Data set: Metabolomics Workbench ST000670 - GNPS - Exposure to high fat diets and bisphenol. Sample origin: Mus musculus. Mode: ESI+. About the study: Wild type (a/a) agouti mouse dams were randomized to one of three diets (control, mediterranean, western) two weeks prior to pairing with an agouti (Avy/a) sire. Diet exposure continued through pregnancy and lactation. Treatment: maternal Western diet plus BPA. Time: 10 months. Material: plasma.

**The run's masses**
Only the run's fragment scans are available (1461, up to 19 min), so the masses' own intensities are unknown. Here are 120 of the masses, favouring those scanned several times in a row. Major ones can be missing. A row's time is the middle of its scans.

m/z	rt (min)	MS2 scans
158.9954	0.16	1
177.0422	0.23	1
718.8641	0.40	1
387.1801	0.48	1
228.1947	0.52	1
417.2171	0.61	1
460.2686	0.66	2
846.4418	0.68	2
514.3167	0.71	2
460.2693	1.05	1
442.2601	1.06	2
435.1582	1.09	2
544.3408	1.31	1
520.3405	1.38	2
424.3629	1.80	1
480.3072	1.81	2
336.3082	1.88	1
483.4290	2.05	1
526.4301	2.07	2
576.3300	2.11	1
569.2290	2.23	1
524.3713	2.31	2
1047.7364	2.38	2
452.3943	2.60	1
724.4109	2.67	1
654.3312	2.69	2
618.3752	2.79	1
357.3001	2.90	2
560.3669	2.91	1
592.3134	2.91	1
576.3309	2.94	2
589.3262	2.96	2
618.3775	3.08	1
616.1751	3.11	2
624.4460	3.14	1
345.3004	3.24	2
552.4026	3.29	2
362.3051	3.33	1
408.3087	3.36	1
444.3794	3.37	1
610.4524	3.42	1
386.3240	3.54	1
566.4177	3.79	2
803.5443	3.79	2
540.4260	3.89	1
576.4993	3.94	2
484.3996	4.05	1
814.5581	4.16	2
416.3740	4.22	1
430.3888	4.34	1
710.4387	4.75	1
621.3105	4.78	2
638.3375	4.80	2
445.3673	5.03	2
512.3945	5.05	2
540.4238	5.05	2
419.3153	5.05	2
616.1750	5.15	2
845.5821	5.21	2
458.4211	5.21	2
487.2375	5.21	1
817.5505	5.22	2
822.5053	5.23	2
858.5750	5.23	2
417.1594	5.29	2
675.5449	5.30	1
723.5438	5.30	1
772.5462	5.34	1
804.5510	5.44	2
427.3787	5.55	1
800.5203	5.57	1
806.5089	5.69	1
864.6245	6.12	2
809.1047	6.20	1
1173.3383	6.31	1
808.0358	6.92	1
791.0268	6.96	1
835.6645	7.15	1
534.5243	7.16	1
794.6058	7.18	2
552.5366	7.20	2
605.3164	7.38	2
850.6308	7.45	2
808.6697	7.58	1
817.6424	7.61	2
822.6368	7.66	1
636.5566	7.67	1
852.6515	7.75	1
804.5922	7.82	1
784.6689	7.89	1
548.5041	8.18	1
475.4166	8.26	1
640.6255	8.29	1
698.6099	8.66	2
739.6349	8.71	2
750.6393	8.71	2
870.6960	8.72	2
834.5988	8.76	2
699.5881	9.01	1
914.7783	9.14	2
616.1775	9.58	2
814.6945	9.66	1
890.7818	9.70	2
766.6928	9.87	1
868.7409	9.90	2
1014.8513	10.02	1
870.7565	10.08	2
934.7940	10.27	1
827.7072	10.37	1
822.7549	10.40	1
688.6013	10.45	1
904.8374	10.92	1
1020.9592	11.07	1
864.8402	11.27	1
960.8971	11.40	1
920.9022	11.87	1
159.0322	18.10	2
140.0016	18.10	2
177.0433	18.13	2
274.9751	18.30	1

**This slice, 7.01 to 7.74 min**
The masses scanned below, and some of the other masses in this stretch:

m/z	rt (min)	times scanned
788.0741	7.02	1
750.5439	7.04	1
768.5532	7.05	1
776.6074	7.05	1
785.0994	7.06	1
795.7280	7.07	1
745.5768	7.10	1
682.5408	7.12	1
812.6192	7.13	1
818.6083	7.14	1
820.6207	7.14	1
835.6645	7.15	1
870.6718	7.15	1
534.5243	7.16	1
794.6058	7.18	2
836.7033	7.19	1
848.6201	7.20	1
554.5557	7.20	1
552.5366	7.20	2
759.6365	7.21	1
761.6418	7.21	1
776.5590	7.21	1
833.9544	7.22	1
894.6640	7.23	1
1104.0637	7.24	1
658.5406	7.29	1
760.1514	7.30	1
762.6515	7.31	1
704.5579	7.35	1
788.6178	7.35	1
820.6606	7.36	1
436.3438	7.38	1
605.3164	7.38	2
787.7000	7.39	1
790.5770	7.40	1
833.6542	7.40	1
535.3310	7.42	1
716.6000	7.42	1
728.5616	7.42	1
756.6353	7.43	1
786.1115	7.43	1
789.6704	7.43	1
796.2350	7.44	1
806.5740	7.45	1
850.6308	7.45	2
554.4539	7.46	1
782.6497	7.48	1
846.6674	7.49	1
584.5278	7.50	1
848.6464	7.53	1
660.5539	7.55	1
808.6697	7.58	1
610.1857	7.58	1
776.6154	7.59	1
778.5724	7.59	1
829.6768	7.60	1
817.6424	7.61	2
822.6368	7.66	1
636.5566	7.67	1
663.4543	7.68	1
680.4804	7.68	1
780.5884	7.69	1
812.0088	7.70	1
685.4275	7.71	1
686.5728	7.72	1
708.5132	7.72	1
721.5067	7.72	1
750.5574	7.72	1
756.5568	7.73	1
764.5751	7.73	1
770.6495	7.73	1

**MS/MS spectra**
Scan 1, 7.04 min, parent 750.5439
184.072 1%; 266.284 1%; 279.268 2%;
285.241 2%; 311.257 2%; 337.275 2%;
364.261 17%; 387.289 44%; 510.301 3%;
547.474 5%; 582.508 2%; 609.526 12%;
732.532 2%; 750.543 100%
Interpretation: Likely formula C43H76NO7P ([M+H]+, ion C43H77NO7P+). (p = 0.96). Likely class: Glycerophospholipids.
Fragment ions:
- 750.543 C43H77NO7P+ (precursor)
- 609.526 C41H69O3+
- 547.474 C35H63O4+
- 510.301 C27H45NO6P+
- 387.289 C25H39O3+
- 364.261 C18H39NO4P+
- 337.275 C21H37O3+
- 311.257 C19H35O3+

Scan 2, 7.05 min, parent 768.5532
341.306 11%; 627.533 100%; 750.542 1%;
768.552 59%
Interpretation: Tentative composition C43H79NO8P+. (p = 0.90). Likely class: Glycerophospholipids.
Fragment ions:
- 768.552 C43H79NO8P+ (precursor)
- 627.533 C41H71O4+
- 341.306 C21H41O3+

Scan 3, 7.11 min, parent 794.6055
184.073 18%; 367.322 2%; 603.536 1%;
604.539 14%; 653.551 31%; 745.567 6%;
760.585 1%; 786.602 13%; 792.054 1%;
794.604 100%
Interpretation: Lipid: PC O-38:5 (C46H84NO7P, [M+H]+).
Fragment ions:
- 794.604 C46H85NO7P+ (precursor)
- 604.539 C35H75NO4P+
- 367.322 C23H43O3+
- 184.073 C5H15NO4P+

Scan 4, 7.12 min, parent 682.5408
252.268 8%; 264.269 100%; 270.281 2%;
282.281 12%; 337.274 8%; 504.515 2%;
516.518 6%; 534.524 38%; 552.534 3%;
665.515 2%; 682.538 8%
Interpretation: Tentative formulas, best first: C43H72NO5+, score 0.77; C36H77NO8P+, score 0.17. The first would be C43H68O5 as [M+NH4]+. If C43H72NO5+: peaks explained: 534.524 C35H68NO2+, 516.518 C35H66NO+, 337.274 C21H37O3+, 282.281 C18H36NO+, 264.269 C18H34N+, 252.268 C17H34N+.

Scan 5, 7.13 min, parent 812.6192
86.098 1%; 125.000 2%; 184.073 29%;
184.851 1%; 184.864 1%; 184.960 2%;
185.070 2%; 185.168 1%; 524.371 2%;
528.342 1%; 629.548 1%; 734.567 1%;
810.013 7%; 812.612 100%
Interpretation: [M+H]+ of PC 38:3, C46H86NO8P (rule-based lipid annotation).
Fragment ions:
- 812.612 C46H87NO8P+ (precursor)
- 524.371 C26H55NO7P+
- 184.073 C5H15NO4P+
- 125.000 C2H6O4P+

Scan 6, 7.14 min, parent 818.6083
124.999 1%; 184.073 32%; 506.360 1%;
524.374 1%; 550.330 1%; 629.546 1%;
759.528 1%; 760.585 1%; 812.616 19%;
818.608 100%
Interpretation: ether phosphatidylcholine; PC O-40:7; C48H84NO7P; [M+H]+.
Fragment ions:
- 818.608 C48H85NO7P+ (precursor)
- 184.073 C5H15NO4P+

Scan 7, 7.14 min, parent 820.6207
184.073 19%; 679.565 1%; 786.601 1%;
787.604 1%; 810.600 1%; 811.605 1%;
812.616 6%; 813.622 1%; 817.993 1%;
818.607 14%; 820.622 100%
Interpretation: Lipid: PC O-40:6 (C48H86NO7P, [M+H]+).
Fragment ions:
- 820.622 C48H87NO7P+ (precursor)
- 184.073 C5H15NO4P+

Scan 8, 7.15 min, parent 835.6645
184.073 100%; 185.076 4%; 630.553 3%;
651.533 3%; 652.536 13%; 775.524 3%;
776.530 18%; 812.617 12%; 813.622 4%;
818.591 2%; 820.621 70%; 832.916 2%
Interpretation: Tentative composition C49H92N2O6P+. A better scan would help confirm this.

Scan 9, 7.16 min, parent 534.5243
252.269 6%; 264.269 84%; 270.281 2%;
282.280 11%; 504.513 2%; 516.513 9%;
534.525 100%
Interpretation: Composition C35H68NO2+; not identified further. (p = 1.00). Likely class: Sphingolipids.
Fragment ions:
- 534.525 C35H68NO2+ (precursor)
- 516.513 C35H66NO+
- 282.280 C18H36NO+
- 264.269 C18H34N+
- 252.269 C17H34N+

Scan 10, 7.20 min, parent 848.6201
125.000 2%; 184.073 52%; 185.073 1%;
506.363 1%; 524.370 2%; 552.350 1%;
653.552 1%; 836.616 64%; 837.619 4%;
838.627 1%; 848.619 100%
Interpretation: Composition C49H87NO8P+; not identified further. (p = 0.91). Likely class: Glycerophospholipids.
Fragment ions:
- 848.619 C49H87NO8P+ (precursor)
- 184.073 C5H15NO4P+

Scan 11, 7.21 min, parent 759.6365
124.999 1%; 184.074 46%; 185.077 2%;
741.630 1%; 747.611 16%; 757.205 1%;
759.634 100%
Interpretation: SM 38:1;O2, C43H87N2O6P, [M+H]+; sphingomyelin by its class-specific fragments.
Fragment ions:
- 759.634 C43H88N2O6P+ (precursor)
- 184.074 C5H15NO4P+

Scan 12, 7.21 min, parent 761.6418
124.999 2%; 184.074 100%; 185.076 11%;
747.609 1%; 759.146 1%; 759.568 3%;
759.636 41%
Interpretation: Tentative composition C43H88N2O6P+. What was isolated is the M+2 isotope of that ion. (p = 0.52)

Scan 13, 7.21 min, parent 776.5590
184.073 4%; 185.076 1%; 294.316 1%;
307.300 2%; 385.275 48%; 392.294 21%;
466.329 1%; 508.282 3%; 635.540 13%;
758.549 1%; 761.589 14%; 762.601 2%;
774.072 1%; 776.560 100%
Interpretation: Composition C45H79NO7P+; not identified further. (p = 1.00). Likely class: Glycerophospholipids.
Fragment ions:
- 776.560 C45H79NO7P+ (precursor)
- 635.540 C43H71O3+
- 508.282 C27H43NO6P+
- 385.275 C25H37O3+
- 184.073 C5H15NO4P+

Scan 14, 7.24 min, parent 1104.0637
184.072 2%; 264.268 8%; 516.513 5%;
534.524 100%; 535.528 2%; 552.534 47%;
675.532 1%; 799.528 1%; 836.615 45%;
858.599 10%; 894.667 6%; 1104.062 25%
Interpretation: Tentative composition C70H139N2O6+. Much of the strong signal is not assigned to this ion.

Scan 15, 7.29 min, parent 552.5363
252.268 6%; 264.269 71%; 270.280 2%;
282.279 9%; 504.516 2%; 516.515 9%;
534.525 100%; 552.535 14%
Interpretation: ceramide; Cer 18:1;O2/17:0; C35H69NO3; [M+H]+. Double-bond positions are not determined.
Fragment ions:
- 552.535 C35H70NO3+ (precursor)
- 534.525 C35H68NO2+
- 516.515 C35H66NO+
- 282.279 C18H36NO+
- 264.269 C18H34N+
- 252.268 C17H34N+

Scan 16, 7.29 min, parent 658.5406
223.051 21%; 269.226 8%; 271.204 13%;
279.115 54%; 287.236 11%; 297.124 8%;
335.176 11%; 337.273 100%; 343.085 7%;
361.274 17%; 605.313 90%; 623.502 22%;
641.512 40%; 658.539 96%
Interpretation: Fragments are those of a diacylglycerol. Mass fits DG 18:2_20:4, C41H68O5, as [M+NH4]+. Chain lengths come from the fragments; sn-positions and double-bond positions are open.
Fragment ions:
- 658.539 C41H72NO5+ (precursor)
- 641.512 C41H69O5+
- 623.502 C41H67O4+
- 361.274 C23H37O3+
- 337.273 C21H37O3+
- 287.236 C20H31O+
- 271.204 C19H27O+
- 269.226 C20H29+

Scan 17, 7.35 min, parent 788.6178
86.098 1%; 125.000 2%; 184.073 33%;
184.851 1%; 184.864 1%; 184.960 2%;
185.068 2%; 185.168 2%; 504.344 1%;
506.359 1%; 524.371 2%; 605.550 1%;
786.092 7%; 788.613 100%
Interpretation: Lipid: PC 36:1 (C44H86NO8P, [M+H]+).
Fragment ions:
- 788.613 C44H87NO8P+ (precursor)
- 524.371 C26H55NO7P+
- 184.073 C5H15NO4P+
- 125.000 C2H6O4P+

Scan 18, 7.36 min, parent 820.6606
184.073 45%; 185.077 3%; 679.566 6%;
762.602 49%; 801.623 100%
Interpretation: Tentative composition C49H91NO6P+. Much of the strong signal is not assigned to this ion.

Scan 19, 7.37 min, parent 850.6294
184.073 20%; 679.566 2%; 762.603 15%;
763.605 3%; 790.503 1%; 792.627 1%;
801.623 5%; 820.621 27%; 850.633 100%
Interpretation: Tentative composition C49H89NO8P+. A better scan would help confirm this. (p = 0.74).
Fragment ions:
- 850.633 C49H89NO8P+ (precursor)
- 820.621 C48H87NO7P+
- 184.073 C5H15NO4P+

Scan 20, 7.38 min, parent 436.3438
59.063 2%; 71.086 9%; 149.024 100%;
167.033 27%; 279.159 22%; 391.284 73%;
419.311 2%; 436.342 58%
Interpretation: Likely formula C26H42O4 ([M+NH4]+, ion C26H46NO4+). (p = 0.94). Likely class: Benzene and substituted derivatives.
Fragment ions:
- 436.342 C26H46NO4+ (precursor)
- 391.284 C24H39O4+
- 279.159 C16H23O4+
- 167.033 C8H7O4+
- 149.024 C8H5O3+
- 71.086 C5H11+

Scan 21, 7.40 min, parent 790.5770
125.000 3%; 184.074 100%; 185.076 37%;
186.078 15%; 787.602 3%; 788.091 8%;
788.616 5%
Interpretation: Tentative composition C42H82N2O9P+. What was isolated is the M+1 isotope of that ion. (p = 0.69)

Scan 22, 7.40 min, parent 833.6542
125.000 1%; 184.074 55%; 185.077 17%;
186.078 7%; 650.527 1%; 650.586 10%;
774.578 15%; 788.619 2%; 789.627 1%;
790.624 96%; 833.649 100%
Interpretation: Tentatively the lipid SM 42:3;O2 (C47H91N2O6P, [M+Na]+). (p = 0.64).
Fragment ions:
- 833.649 C47H91N2NaO6P+ (precursor)
- 774.578 C44H82NNaO6P+

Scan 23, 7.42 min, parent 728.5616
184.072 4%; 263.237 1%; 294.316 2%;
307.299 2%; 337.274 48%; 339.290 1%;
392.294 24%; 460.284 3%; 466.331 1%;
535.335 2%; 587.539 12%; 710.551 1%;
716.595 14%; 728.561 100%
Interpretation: Composition C41H79NO7P+; not identified further. (p = 0.99). Likely class: Glycerophospholipids.
Fragment ions:
- 728.561 C41H79NO7P+ (precursor)
- 587.539 C39H71O3+
- 460.284 C23H43NO6P+
- 337.274 C21H37O3+
- 307.299 C21H39O+

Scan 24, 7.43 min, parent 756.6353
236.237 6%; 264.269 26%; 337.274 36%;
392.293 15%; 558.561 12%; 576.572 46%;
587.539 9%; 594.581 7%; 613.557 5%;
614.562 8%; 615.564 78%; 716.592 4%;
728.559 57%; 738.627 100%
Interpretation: Lipid HexCer 38:1;O2 (C44H85NO8, [M+H]+); chains and positions are not fixed. (p = 0.94).
Fragment ions:
- 738.627 C44H84NO7+
- 613.557 C41H73O3+
- 594.581 C38H76NO3+
- 576.572 C38H74NO2+
- 558.561 C38H72NO+
- 392.293 C27H38NO+
- 337.274 C21H37O3+
- 264.269 C18H34N+
- 236.237 C16H30N+

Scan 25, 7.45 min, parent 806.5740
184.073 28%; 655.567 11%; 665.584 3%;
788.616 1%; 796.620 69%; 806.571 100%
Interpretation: Tentative composition C46H81NO8P+.

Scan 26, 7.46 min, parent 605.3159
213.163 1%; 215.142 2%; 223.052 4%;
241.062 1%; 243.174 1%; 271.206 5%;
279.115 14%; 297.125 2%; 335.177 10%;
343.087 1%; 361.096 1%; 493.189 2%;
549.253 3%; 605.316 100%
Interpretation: Level 2: Bis (2,4-di-tert-butylphenyl) pentaerythritol diphosphite | C33H50O6P2 | [M+H]+ | c1(C(C)(C)C)cc(C(C)(C)C)ccc1OP1OCC2(COP(Oc3ccc(C(C)(C)C)cc3C(C)(C)C)OC2)CO1.
Fragment ions:
- 605.316 C33H51O6P2+ (precursor)
- 335.177 C19H28O3P+
- 279.115 C15H20O3P+
- 271.206 C19H27O+
- 243.174 C17H23O+
- 223.052 C11H12O3P+
- 215.142 C15H19O+
- 213.163 C16H21+

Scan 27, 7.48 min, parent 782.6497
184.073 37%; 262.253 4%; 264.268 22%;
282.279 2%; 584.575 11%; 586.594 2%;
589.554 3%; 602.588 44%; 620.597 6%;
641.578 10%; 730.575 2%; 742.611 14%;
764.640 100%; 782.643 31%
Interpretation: Precursor loses H2O to 764.640, C6H12O6 to 602.588.

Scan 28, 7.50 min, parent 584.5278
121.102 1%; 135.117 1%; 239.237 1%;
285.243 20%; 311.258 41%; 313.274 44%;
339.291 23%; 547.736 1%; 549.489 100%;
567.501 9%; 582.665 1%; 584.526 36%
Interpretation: Level 3: DG 32:1 | C35H66O5 | [M+NH4]+.
Fragment ions:
- 584.526 C35H70NO5+ (precursor)
- 567.501 C35H67O5+
- 549.489 C35H65O4+
- 339.291 C21H39O3+
- 313.274 C19H37O3+
- 311.258 C19H35O3+
- 285.243 C17H33O3+

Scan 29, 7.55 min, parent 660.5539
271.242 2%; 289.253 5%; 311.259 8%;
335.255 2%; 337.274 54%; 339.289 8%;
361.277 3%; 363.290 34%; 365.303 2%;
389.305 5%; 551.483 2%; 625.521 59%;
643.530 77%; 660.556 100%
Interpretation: [M+NH4]+ of DG 18:2_20:3, C41H70O5 (rule-based lipid annotation).
Fragment ions:
- 660.556 C41H74NO5+ (precursor)
- 643.530 C41H71O5+
- 625.521 C41H69O4+
- 389.305 C25H41O3+
- 363.290 C23H39O3+
- 339.289 C21H39O3+
- 337.274 C21H37O3+
- 311.259 C19H35O3+
- 289.253 C20H33O+

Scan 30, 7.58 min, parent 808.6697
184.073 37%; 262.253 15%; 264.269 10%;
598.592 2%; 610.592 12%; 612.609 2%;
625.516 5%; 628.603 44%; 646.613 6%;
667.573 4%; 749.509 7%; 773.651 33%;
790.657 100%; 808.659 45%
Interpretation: Precursor loses H2O to 790.657, C6H12O6 to 628.603.

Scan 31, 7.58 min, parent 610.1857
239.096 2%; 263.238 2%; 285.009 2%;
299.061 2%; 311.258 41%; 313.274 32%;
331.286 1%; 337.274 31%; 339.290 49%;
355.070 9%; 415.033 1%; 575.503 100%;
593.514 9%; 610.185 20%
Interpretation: Reads as siloxane background ion. (p = 0.95)

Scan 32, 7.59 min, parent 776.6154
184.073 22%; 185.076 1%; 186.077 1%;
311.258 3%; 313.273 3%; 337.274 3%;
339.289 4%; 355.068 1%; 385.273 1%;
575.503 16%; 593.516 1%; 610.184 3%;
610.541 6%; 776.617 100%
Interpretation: [M+H]+ of PC 35:0, C43H86NO8P (rule-based lipid annotation).
Fragment ions:
- 776.617 C43H87NO8P+ (precursor)
- 610.541 C37H72NO5+
- 593.516 C37H69O5+
- 339.289 C21H39O3+
- 337.274 C21H37O3+
- 313.273 C19H37O3+
- 311.258 C19H35O3+
- 184.073 C5H15NO4P+

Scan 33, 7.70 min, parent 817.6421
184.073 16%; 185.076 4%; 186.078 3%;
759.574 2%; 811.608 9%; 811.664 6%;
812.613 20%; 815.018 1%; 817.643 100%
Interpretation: Tentative composition C45H90N2O8P+. A better scan would help confirm this.

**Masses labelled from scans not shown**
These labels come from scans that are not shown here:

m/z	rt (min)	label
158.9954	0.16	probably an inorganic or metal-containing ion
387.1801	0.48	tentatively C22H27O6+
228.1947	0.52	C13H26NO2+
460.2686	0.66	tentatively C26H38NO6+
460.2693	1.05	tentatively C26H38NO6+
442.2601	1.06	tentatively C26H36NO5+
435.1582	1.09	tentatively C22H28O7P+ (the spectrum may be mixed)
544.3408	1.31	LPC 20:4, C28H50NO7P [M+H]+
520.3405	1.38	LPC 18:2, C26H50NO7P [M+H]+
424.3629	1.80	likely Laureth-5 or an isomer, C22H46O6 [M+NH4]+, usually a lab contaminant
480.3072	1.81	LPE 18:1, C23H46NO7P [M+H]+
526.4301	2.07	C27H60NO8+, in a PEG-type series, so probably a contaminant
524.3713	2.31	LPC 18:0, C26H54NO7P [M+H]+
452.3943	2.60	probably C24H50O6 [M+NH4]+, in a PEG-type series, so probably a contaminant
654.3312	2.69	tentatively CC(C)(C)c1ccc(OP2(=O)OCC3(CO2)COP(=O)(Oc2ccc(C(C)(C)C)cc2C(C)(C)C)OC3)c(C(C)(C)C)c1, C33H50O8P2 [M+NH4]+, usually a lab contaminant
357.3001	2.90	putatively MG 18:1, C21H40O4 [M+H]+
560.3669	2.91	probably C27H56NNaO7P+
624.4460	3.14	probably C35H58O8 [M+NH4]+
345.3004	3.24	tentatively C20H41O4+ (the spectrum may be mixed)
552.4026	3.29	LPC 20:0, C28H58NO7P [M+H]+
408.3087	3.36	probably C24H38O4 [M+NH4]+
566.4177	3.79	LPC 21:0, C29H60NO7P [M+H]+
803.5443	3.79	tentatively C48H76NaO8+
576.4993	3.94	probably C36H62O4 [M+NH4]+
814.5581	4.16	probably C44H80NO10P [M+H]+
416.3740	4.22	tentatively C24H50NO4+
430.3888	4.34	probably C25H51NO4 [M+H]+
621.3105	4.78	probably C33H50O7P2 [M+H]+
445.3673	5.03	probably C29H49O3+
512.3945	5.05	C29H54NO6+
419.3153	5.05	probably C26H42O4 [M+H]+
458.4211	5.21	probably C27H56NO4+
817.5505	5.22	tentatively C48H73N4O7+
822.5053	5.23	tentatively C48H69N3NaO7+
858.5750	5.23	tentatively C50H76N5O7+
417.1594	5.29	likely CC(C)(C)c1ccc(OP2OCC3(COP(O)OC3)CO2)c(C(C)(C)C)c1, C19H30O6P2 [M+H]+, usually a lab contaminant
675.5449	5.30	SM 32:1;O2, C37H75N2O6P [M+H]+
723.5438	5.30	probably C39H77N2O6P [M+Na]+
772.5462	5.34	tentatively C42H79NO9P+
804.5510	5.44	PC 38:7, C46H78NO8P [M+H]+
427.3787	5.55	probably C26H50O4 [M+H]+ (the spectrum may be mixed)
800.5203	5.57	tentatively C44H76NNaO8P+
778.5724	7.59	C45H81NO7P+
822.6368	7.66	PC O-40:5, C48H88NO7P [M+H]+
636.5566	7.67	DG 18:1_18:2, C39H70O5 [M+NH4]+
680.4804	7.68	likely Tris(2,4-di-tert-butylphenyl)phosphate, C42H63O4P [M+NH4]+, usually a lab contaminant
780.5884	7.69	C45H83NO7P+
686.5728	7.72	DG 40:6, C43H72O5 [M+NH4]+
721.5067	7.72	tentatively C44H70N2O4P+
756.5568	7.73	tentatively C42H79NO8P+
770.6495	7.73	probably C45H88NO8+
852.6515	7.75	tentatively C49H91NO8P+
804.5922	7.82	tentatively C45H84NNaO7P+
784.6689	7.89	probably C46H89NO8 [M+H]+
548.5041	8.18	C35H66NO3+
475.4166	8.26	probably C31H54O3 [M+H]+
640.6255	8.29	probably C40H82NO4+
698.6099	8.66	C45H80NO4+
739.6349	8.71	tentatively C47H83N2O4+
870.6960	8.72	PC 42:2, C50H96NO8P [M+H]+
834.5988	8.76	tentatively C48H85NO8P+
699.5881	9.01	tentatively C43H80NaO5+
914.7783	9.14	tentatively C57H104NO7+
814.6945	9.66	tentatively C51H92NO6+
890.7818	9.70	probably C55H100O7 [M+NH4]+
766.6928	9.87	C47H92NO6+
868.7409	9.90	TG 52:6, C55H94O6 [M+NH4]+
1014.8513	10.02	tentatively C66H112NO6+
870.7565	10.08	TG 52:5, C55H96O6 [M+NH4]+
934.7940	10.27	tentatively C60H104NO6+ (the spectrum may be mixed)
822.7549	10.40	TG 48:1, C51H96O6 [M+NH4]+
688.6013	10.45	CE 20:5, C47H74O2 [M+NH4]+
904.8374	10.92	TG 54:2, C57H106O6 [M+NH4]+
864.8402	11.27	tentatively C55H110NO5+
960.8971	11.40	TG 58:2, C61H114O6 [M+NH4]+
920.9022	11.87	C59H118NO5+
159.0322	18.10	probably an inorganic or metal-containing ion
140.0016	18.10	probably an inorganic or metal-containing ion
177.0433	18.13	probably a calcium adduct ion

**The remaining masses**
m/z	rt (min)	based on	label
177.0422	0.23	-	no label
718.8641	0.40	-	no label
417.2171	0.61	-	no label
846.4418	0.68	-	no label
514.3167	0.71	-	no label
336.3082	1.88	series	likely a PEG-type polymer or detergent, one of a series 44.026 Da apart in neutral mass
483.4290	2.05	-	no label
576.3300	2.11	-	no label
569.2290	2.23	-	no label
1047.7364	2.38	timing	probably [2M+H]+ of the molecule that gives 524.3713 (LPC 18:0)
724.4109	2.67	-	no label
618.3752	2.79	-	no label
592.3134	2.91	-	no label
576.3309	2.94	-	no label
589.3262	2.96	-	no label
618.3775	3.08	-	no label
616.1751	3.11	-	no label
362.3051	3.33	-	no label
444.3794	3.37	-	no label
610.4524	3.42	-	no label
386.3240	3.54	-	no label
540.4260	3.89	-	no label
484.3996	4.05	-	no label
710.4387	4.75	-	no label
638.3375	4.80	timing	probably [M+NH4]+ of the molecule that gives 621.3105 (C33H50O7P2)
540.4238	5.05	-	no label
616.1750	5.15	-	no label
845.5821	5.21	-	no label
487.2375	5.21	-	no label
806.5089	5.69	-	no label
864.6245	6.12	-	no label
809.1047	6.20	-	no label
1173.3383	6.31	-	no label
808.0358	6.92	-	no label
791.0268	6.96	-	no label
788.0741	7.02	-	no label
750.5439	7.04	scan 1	probably C43H76NO7P [M+H]+
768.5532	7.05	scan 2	tentatively C43H79NO8P+
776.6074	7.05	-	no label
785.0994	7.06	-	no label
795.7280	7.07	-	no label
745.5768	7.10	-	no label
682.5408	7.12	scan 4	no label
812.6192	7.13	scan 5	PC 38:3, C46H86NO8P [M+H]+
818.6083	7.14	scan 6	PC O-40:7, C48H84NO7P [M+H]+
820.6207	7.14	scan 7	PC O-40:6, C48H86NO7P [M+H]+
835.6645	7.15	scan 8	tentatively C49H92N2O6P+
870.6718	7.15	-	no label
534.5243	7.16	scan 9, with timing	probably [M+H-H2O]+ of the molecule that gives 552.5366 (Cer 18:1;O2/17:0)
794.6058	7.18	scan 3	PC O-38:5, C46H84NO7P [M+H]+
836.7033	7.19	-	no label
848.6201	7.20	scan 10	C49H87NO8P+
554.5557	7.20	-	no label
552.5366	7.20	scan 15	Cer 18:1;O2/17:0, C35H69NO3 [M+H]+
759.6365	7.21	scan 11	SM 38:1;O2, C43H87N2O6P [M+H]+
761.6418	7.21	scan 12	perhaps an isotope peak of C43H88N2O6P+
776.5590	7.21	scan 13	C45H79NO7P+
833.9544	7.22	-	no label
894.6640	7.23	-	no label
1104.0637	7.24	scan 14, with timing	probably [2M+H]+ of the molecule that gives 552.5366 (Cer 18:1;O2/17:0)
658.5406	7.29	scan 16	DG 18:2_20:4, C41H68O5 [M+NH4]+
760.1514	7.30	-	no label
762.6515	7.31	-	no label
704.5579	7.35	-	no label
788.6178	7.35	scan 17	PC 36:1, C44H86NO8P [M+H]+
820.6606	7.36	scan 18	tentatively C49H91NO6P+ (the spectrum may be mixed)
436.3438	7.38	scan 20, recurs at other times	probably C26H42O4 [M+NH4]+ (perhaps background, or a peak's tail)
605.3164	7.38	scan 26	putatively Bis (2,4-di-tert-butylphenyl) pentaerythritol diphosphite, C33H50O6P2 [M+H]+, usually a lab contaminant
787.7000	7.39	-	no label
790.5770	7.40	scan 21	perhaps an isotope peak of C42H82N2O9P+
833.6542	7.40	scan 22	tentatively SM 42:3;O2, C47H91N2O6P [M+Na]+
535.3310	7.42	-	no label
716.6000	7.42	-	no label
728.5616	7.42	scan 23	C41H79NO7P+
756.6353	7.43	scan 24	HexCer 38:1;O2, C44H85NO8 [M+H]+
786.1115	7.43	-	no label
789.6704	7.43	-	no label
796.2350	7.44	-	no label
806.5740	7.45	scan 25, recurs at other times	tentatively C46H81NO8P+ (perhaps background, or a peak's tail)
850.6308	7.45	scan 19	tentatively C49H89NO8P+
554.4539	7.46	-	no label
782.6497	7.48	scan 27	no label
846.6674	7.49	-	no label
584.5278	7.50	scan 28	DG 32:1, C35H66O5 [M+NH4]+
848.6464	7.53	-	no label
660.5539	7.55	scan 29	DG 18:2_20:3, C41H70O5 [M+NH4]+
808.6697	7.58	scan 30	no label
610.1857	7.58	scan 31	probably a siloxane background ion
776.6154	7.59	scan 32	PC 35:0, C43H86NO8P [M+H]+
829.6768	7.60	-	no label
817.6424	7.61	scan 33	tentatively C45H90N2O8P+
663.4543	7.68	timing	probably [M+H]+ of the molecule that gives 680.4804 (likely Tris(2,4-di-tert-butylphenyl)phosphate), usually a lab contaminant
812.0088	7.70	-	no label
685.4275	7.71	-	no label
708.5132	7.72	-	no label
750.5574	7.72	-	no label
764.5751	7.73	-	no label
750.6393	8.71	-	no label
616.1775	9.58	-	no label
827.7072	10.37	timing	probably [M+Na]+ of the molecule that gives 822.7549 (TG 48:1)
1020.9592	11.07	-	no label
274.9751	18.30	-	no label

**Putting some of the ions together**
- At 2.31 min, 2 masses probably come from one molecule, LPC 18:0 (C26H54NO7P): 524.3713 [M+H]+ and 1047.7364 [2M+H]+.
- At 4.78 min, 2 masses probably come from one molecule, C33H50O7P2: 621.3105 [M+H]+ and 638.3375 [M+NH4]+.
- At 7.20 min, 3 masses probably come from one molecule, Cer 18:1;O2/17:0 (C35H69NO3): 552.5366 [M+H]+, 534.5243 [M+H-H2O]+ and 1104.0637 [2M+H]+.
- At 7.68 min, 2 masses probably come from one molecule, likely Tris(2,4-di-tert-butylphenyl)phosphate (C42H63O4P), usually a lab contaminant: 680.4804 [M+NH4]+ and 663.4543 [M+H]+.
- At 10.40 min, 2 masses probably come from one molecule, TG 48:1 (C51H96O6): 822.7549 [M+NH4]+ and 827.7072 [M+Na]+.